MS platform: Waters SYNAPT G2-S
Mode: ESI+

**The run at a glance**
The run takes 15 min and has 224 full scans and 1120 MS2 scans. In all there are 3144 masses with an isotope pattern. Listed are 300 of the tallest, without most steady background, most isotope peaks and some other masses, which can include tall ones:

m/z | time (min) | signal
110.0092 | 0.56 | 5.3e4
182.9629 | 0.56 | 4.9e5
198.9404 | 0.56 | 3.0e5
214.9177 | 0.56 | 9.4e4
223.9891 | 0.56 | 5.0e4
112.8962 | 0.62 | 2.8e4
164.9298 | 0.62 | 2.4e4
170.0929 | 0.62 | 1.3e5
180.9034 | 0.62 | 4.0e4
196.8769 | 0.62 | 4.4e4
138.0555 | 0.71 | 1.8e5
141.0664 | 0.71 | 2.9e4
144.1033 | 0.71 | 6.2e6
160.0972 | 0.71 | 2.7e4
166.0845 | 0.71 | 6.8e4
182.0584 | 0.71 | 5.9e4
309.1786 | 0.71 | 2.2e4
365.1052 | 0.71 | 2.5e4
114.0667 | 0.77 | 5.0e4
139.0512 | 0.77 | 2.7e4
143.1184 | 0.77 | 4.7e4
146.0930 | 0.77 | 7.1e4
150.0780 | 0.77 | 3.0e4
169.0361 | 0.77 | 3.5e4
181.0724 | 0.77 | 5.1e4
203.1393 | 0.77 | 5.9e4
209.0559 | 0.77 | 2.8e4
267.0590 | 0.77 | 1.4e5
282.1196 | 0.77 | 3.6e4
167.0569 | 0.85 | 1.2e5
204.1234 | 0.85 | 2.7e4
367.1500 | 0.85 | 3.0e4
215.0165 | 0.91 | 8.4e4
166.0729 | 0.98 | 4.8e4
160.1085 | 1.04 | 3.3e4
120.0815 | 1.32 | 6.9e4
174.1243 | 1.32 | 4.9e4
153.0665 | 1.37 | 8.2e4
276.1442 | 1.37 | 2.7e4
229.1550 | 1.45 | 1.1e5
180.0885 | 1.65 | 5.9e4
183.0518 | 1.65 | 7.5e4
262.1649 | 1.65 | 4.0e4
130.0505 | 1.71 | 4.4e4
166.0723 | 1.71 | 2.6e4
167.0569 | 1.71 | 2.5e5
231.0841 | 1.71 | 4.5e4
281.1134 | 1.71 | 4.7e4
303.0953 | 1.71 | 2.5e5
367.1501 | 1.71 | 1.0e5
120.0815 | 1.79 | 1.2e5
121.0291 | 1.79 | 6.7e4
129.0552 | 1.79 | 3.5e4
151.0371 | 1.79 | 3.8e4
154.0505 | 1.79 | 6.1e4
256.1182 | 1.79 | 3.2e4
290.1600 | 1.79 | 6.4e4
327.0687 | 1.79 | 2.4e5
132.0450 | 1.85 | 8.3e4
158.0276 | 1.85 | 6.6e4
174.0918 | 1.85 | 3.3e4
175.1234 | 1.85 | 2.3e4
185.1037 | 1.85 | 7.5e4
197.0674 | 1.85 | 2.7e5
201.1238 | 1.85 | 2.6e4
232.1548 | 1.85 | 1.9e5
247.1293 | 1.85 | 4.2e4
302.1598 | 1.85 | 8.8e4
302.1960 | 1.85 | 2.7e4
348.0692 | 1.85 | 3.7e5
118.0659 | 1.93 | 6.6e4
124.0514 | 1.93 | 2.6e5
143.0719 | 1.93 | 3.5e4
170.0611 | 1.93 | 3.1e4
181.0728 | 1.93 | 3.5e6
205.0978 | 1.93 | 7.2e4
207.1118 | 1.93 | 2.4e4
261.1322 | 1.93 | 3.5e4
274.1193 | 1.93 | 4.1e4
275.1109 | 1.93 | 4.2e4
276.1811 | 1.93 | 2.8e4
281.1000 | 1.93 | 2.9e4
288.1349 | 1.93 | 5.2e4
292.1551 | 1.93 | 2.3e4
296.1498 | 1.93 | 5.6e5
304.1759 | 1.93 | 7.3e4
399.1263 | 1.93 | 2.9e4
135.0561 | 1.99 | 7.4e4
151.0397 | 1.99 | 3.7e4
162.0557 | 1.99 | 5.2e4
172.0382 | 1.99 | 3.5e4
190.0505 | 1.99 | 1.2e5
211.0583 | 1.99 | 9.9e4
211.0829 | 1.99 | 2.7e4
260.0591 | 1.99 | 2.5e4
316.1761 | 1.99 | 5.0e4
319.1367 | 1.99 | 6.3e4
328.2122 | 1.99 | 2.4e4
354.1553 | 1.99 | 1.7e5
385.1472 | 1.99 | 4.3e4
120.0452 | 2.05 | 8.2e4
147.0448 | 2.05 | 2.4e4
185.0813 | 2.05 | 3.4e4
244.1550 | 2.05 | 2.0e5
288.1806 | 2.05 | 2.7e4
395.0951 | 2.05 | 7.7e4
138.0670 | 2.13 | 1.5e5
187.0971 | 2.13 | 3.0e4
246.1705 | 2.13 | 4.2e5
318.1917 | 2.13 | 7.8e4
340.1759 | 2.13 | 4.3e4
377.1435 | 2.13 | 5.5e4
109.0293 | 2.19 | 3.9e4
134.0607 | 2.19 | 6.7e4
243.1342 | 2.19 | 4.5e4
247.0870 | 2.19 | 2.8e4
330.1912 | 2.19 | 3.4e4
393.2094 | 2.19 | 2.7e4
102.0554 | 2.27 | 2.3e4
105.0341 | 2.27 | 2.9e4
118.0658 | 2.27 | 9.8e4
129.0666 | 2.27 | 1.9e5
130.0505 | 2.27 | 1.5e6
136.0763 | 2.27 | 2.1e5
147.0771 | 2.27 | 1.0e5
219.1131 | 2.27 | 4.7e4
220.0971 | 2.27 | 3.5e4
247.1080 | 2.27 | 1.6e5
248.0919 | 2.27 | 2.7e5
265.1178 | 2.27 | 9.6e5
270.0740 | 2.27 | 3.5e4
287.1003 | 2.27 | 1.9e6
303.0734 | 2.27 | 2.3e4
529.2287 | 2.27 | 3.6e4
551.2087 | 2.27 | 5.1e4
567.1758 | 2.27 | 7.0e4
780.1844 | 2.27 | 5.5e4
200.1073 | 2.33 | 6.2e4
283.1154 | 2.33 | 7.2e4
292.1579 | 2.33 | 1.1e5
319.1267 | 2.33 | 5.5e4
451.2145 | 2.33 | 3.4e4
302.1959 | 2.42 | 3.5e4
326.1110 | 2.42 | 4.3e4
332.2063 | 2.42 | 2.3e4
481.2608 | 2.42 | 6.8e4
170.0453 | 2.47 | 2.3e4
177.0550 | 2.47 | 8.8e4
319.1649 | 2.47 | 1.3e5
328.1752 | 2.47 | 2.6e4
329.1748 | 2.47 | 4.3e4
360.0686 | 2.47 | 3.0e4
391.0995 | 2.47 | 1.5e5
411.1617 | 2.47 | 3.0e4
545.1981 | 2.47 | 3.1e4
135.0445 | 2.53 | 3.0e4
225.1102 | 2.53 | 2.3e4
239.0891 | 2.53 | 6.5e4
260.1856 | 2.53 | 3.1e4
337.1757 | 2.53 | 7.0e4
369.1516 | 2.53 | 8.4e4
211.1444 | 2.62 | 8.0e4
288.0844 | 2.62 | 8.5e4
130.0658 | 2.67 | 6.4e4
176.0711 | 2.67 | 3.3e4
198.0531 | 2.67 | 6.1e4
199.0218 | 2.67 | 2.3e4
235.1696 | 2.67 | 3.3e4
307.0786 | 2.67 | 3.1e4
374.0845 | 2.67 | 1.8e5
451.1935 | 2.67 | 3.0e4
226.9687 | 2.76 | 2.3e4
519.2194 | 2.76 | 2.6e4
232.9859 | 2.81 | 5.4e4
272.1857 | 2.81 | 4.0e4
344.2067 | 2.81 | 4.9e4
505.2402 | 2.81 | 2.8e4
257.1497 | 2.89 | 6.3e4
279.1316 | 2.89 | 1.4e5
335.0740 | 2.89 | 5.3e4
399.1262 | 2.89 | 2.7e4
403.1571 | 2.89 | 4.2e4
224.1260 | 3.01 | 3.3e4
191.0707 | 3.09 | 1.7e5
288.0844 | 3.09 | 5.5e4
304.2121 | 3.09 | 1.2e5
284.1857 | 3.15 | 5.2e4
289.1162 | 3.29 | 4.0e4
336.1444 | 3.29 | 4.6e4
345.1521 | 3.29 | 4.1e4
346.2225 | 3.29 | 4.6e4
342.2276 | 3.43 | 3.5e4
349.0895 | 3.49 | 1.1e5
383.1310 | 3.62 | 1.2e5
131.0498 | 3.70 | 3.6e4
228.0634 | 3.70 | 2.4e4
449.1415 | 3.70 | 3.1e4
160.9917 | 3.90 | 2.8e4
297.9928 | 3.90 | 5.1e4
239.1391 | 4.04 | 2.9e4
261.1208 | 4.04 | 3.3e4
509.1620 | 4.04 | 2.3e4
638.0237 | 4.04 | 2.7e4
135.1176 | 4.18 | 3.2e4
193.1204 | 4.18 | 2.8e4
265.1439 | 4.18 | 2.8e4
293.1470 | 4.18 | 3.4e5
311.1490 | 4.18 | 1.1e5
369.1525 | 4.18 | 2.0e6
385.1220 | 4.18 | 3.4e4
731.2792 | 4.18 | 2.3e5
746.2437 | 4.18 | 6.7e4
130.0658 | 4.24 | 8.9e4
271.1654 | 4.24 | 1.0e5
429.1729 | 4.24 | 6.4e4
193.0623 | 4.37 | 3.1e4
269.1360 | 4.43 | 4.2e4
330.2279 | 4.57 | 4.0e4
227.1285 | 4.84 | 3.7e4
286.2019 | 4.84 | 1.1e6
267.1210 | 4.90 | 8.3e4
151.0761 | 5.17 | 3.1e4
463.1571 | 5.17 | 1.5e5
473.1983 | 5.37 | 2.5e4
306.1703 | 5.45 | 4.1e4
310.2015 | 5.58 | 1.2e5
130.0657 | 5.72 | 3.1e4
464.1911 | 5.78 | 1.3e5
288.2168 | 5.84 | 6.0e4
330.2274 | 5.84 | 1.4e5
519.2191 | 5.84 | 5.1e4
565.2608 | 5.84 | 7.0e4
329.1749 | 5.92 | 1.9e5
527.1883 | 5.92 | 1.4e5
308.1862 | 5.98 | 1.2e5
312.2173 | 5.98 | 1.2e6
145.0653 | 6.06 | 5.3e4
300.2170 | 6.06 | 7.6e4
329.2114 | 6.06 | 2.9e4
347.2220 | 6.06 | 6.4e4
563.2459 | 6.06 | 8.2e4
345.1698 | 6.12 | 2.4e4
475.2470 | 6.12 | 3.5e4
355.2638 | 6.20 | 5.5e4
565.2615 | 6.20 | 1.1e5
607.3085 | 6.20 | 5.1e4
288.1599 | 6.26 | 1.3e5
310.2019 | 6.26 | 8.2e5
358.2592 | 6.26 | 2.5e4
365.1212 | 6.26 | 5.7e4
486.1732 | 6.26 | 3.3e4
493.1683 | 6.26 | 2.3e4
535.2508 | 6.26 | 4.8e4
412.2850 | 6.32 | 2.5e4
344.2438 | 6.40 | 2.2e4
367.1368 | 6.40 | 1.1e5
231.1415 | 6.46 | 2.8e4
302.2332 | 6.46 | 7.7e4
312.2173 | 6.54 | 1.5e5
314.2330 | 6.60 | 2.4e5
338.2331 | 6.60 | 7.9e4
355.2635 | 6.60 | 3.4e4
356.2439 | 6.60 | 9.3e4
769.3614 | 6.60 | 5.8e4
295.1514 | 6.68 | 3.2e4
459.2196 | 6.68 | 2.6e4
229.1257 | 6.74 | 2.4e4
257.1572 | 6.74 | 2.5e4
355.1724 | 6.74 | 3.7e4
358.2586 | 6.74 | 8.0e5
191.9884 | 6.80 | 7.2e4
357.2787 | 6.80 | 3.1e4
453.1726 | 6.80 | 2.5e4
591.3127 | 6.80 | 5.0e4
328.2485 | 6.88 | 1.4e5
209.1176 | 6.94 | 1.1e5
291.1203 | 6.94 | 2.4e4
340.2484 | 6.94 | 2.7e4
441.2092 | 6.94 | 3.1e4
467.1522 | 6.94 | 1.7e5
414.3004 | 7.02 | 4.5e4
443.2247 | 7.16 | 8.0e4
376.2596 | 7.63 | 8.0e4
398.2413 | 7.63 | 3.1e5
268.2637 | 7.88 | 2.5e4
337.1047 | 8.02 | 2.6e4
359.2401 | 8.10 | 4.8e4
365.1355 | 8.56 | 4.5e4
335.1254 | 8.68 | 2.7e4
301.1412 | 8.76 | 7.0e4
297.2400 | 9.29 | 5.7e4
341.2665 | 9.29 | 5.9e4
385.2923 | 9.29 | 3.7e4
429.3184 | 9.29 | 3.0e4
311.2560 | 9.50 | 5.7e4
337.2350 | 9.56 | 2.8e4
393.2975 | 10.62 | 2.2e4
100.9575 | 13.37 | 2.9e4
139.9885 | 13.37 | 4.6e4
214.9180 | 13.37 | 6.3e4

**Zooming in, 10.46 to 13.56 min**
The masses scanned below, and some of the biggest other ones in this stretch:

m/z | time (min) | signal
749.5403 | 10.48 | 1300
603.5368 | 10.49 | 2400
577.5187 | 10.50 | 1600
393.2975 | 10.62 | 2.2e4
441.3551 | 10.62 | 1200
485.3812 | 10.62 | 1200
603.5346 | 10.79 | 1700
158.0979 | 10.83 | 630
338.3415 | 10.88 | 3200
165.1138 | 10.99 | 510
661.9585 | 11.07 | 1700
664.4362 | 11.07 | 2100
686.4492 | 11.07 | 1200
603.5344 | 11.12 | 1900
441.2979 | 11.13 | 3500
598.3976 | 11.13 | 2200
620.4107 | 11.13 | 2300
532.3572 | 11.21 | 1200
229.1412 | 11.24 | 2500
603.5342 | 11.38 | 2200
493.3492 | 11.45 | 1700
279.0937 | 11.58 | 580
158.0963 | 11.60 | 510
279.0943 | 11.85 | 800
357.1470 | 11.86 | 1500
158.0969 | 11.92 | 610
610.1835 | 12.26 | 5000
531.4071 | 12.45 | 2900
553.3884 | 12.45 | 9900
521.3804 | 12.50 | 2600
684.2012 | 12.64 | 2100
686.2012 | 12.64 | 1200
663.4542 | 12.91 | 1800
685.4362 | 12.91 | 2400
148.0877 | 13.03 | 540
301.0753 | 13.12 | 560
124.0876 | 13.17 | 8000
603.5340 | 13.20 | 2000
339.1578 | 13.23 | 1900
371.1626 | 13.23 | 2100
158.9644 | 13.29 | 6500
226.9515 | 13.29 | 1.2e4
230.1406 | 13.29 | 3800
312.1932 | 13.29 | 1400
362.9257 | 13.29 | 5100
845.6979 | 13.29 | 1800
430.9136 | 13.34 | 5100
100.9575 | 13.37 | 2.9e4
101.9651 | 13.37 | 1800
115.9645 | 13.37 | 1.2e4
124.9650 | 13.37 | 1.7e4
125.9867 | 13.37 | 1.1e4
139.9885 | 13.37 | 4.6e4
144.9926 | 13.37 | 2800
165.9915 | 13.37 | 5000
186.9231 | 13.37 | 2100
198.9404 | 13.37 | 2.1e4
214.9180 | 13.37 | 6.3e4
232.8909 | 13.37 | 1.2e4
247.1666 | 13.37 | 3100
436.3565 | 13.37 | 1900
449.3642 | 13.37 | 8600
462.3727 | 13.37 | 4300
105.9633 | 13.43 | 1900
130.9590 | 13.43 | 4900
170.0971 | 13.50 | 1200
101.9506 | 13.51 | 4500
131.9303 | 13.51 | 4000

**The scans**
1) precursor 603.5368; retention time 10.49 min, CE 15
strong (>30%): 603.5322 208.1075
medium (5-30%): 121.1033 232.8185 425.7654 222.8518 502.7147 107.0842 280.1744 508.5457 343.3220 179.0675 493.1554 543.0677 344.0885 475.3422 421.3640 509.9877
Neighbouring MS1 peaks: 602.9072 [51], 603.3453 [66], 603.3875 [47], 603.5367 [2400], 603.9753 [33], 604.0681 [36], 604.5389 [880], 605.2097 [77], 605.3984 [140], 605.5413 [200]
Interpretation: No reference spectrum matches. No formula scored well.

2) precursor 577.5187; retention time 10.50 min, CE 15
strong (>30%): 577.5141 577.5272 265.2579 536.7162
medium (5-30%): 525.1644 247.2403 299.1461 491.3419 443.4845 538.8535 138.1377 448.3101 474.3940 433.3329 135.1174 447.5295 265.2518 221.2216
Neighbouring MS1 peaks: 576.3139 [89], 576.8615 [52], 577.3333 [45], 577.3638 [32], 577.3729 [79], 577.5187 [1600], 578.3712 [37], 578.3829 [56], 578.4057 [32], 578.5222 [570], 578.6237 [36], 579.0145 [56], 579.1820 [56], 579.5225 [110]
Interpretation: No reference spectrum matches. No formula scored well. By mass alone: 135.1174 C10H15+.

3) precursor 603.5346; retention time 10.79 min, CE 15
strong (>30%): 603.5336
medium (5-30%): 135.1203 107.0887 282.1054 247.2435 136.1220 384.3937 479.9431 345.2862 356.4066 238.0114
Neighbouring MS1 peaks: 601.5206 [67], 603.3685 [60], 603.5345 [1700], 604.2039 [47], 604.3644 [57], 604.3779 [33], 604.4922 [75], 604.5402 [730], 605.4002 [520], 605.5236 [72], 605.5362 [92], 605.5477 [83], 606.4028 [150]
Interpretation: Best ion formula, uncertain: C39H71O4+.

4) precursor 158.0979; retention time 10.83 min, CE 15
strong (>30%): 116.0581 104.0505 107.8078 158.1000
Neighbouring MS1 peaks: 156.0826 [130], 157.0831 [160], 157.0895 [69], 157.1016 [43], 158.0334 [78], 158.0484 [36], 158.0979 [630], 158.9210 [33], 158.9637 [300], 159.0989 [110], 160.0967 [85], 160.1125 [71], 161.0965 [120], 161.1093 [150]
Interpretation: Best ion formula, uncertain: C11H12N+. This scan alone may not settle the call. Some main peaks are unassigned, so the spectrum may be mixed.

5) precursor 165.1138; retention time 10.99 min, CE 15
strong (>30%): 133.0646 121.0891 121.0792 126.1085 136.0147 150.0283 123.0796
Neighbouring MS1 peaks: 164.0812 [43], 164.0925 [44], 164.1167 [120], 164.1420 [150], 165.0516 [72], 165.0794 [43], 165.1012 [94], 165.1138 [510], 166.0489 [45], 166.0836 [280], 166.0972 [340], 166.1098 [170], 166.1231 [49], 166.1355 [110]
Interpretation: Best ion formula, uncertain: C8H13N4+. This scan alone may not settle the call.

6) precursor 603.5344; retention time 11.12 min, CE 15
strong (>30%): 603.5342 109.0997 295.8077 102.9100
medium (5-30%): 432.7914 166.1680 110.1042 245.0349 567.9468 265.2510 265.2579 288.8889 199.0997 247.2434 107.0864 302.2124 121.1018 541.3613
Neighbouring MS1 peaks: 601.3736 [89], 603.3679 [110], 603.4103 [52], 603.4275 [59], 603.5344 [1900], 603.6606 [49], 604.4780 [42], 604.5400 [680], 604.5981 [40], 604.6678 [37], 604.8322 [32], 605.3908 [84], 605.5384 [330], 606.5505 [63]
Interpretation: Best ion formula, uncertain: C39H71O4+.

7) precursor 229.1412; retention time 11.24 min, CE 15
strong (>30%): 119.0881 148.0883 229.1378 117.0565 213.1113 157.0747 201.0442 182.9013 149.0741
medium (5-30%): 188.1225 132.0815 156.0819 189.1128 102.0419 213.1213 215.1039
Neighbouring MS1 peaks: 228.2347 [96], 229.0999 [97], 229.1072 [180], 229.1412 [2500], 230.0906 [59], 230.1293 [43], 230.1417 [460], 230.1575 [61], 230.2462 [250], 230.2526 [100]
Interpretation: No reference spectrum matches. No formula scored well. By mass alone: 132.0815 C9H10N+.

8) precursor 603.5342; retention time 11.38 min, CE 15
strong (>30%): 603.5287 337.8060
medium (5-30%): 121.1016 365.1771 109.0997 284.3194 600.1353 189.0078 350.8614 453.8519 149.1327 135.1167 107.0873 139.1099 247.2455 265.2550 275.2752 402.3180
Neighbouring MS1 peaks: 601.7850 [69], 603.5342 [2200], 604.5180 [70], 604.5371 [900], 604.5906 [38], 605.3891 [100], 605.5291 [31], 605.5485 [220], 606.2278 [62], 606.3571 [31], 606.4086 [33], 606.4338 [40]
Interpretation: Best ion formula, uncertain: C39H71O4+.

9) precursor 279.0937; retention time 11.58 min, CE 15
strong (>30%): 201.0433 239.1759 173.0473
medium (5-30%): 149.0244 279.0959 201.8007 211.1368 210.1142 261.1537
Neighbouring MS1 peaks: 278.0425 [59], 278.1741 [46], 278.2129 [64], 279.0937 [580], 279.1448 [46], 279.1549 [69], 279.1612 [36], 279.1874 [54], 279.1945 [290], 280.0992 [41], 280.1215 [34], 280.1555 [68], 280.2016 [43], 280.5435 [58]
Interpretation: Best ion formula, uncertain: C18H16OP+. This scan alone may not settle the call. Some main peaks are unassigned, so the spectrum may be mixed. The spectrum may be mixed.

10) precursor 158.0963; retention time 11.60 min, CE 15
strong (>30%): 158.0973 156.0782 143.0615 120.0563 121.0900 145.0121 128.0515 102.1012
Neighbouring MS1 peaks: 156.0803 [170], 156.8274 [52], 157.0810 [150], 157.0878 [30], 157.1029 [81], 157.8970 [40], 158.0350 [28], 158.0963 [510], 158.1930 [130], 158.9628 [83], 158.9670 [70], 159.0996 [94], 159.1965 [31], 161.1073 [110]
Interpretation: The ion is C11H12N+. This scan alone may not settle the call. Some main peaks are unassigned, so the spectrum may be mixed.

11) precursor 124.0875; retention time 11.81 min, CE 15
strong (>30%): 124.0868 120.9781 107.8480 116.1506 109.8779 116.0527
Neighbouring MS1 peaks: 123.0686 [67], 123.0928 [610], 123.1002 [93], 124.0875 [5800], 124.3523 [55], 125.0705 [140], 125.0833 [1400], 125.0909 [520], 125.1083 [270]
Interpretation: Best ion formula, uncertain: C6H10N3+. This scan alone may not settle the call. Some main peaks are unassigned, so the spectrum may be mixed.

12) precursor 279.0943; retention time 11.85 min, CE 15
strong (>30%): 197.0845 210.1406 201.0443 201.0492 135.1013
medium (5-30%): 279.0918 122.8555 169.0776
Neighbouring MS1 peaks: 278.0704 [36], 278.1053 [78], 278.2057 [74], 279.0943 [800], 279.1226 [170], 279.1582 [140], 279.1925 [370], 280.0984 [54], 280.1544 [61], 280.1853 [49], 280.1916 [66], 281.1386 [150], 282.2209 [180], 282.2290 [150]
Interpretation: The ion is C18H16OP+. This scan alone may not settle the call. Some main peaks are unassigned, so the spectrum may be mixed. The spectrum may be mixed.

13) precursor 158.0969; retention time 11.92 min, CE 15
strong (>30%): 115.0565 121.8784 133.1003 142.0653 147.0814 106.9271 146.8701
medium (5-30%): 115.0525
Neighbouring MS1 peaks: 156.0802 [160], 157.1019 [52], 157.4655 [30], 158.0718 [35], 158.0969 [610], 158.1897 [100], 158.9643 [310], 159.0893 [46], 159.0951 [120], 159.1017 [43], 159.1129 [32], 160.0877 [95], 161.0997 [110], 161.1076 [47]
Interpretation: The ion is C11H12N+. This scan alone may not settle the call. Some main peaks are unassigned, so the spectrum may be mixed.

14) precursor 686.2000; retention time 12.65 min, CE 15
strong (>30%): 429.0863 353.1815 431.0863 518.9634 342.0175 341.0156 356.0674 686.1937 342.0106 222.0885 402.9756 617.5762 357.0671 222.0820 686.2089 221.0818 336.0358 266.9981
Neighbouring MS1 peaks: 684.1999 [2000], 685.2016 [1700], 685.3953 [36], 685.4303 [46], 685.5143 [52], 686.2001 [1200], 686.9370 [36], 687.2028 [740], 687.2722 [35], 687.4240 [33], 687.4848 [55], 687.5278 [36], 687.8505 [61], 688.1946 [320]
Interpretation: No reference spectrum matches. Ranked ion formulas (unconfirmed): C33H37NO13P+ 0.26.

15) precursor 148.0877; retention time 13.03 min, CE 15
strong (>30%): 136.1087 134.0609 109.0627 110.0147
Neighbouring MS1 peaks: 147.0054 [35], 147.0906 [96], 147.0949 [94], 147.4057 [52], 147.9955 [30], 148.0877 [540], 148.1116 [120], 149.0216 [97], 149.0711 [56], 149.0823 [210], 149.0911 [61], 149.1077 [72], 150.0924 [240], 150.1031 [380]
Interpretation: Best ion formula, uncertain: C8H10N3+. This scan alone may not settle the call. Some main peaks are unassigned, so the spectrum may be mixed.

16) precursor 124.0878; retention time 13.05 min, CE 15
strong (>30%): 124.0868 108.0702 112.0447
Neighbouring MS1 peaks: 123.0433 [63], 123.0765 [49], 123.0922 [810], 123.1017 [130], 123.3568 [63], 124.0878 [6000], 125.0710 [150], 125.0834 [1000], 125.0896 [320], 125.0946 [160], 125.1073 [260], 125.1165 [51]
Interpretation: Best ion formula, uncertain: C6H10N3+. This scan alone may not settle the call.

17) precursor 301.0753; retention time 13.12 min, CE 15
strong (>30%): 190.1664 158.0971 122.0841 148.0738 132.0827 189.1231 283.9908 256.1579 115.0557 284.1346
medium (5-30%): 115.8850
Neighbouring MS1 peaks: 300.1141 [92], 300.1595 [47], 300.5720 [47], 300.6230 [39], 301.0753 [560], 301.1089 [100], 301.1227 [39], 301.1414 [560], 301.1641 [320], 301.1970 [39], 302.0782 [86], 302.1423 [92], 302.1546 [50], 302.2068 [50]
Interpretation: Best ion formula, uncertain: C18H15NaOP+. Another ion of the same compound would help confirm this. Some main peaks are unassigned, so the spectrum may be mixed. The spectrum may be mixed.

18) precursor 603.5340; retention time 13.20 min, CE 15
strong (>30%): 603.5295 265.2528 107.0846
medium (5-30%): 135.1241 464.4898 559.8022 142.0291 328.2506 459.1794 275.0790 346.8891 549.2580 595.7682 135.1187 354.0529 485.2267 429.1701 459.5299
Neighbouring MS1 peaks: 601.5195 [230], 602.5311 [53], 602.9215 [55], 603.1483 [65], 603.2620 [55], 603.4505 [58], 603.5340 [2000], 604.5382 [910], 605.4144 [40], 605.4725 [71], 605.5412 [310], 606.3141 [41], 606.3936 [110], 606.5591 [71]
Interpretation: Likely formula C39H72O5 ([M+H-H2O]+, ion C39H71O4+).

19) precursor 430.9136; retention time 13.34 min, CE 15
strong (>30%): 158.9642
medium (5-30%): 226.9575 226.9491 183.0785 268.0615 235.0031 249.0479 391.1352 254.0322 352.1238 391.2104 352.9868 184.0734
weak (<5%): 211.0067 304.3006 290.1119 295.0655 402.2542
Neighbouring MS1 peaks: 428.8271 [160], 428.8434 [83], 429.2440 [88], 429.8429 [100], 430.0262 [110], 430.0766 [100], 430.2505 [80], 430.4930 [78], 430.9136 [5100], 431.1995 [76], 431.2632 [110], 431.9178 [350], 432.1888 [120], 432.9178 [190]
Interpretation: Reads as salt cluster ion. This scan alone may not settle the call. Estimated probability 0.89.

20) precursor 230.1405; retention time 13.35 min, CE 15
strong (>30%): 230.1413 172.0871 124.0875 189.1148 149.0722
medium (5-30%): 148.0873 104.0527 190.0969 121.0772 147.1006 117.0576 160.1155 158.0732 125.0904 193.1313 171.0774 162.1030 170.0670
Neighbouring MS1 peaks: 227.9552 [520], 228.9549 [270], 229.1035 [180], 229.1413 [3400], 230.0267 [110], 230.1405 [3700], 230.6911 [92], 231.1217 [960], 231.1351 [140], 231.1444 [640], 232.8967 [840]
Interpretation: Best ion formula, uncertain: C12H16N5+. Another ion of the same compound would help confirm this.

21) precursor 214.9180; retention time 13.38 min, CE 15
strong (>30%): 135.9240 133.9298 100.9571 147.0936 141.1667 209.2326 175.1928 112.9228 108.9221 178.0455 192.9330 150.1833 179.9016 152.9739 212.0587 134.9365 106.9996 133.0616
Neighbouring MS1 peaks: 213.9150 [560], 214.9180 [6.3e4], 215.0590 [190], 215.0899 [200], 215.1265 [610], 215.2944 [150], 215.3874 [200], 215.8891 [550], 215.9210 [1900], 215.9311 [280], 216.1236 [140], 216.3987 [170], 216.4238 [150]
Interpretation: Reads as inorganic or metal-containing ion. This scan alone may not settle the call. Estimated probability 0.78.

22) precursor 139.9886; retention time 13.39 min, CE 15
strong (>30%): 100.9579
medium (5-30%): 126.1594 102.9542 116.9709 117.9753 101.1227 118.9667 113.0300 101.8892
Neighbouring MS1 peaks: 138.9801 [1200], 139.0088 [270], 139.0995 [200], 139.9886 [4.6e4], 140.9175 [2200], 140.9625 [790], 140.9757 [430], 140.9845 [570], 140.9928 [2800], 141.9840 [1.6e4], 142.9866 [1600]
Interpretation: Reads as inorganic or metal-containing ion. Estimated probability 0.80.

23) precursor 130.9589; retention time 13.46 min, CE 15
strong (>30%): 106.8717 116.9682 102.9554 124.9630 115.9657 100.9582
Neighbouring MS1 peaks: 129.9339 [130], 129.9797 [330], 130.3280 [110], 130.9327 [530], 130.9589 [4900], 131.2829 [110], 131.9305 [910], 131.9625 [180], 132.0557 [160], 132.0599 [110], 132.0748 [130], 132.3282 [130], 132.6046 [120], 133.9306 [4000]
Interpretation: Reads as inorganic or metal-containing ion. This scan alone may not settle the call. Estimated probability 0.78.

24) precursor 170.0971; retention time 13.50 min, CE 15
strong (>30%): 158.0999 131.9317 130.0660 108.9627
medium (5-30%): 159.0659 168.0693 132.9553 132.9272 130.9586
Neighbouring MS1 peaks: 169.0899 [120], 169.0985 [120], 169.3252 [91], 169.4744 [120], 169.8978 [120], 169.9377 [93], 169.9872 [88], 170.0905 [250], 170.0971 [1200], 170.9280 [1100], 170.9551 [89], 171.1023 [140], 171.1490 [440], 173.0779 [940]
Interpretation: The ion is C12H12N+. This scan alone may not settle the call. Some main peaks are unassigned, so the spectrum may be mixed. The spectrum may be mixed.

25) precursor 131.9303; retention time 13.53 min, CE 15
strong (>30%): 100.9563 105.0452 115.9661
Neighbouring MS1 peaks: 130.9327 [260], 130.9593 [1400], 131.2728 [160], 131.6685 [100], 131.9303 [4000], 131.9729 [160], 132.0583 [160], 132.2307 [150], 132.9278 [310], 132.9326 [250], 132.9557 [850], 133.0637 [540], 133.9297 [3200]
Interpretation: Reads as inorganic or metal-containing ion. This scan alone may not settle the call. Estimated probability 0.78.

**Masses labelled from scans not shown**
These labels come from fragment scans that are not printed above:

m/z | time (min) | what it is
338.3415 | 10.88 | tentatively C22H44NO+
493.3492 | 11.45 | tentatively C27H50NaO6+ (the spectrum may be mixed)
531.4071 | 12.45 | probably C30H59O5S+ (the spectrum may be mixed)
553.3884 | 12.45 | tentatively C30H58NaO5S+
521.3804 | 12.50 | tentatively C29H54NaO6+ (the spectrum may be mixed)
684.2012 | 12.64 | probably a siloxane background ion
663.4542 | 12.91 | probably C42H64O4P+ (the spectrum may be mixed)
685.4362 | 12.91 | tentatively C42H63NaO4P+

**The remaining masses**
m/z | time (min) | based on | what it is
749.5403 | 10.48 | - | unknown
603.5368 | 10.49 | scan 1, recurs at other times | unknown (perhaps background, or a peak's tail)
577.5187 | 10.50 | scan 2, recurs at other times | unknown (perhaps background, or a peak's tail)
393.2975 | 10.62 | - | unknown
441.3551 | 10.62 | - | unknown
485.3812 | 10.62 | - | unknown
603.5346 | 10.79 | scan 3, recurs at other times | tentatively C39H71O4+ (perhaps background, or a peak's tail)
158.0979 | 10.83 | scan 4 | tentatively C11H12N+ (the spectrum may be mixed)
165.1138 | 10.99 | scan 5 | tentatively C8H13N4+
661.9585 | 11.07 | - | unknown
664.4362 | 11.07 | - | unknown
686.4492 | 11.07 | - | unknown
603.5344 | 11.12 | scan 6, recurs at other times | tentatively C39H71O4+ (perhaps background, or a peak's tail)
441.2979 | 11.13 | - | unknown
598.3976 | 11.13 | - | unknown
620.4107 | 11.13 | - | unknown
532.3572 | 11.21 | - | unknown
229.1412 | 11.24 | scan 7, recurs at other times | unknown (perhaps background, or a peak's tail)
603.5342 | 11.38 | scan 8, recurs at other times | tentatively C39H71O4+ (perhaps background, or a peak's tail)
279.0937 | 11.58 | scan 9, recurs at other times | tentatively C18H16OP+ (the spectrum may be mixed) (perhaps background, or a peak's tail)
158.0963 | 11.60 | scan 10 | probably C11H12N+ (the spectrum may be mixed)
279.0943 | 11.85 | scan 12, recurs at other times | probably C18H16OP+ (the spectrum may be mixed) (perhaps background, or a peak's tail)
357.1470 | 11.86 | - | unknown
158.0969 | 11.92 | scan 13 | probably C11H12N+ (the spectrum may be mixed)
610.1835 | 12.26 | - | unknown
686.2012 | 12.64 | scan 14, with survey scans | probably an isotope peak of 684.2012
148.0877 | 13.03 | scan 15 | tentatively C8H10N3+ (the spectrum may be mixed)
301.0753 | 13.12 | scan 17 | tentatively C18H15NaOP+ (the spectrum may be mixed)
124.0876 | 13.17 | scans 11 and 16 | tentatively C6H10N3+ (the spectrum may be mixed)
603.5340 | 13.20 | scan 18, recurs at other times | probably C39H72O5 [M+H-H2O]+ (perhaps background, or a peak's tail)
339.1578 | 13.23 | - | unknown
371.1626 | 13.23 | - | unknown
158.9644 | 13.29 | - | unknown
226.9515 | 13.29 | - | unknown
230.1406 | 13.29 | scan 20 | tentatively C12H16N5+
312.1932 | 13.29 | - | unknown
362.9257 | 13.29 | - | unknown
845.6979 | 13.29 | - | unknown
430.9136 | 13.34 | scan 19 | probably a salt cluster ion
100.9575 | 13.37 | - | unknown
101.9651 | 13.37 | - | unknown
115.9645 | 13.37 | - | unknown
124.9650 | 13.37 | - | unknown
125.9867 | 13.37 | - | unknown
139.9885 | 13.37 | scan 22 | probably an inorganic or metal-containing ion
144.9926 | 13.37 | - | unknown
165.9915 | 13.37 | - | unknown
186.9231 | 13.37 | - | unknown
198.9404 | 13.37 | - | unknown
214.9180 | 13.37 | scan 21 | probably an inorganic or metal-containing ion
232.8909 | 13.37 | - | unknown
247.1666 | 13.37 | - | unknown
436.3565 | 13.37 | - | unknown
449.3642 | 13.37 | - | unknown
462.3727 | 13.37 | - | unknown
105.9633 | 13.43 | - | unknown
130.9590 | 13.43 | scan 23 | probably an inorganic or metal-containing ion
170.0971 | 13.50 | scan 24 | probably C12H12N+ (the spectrum may be mixed)
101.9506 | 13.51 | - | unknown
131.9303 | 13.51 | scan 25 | probably an inorganic or metal-containing ion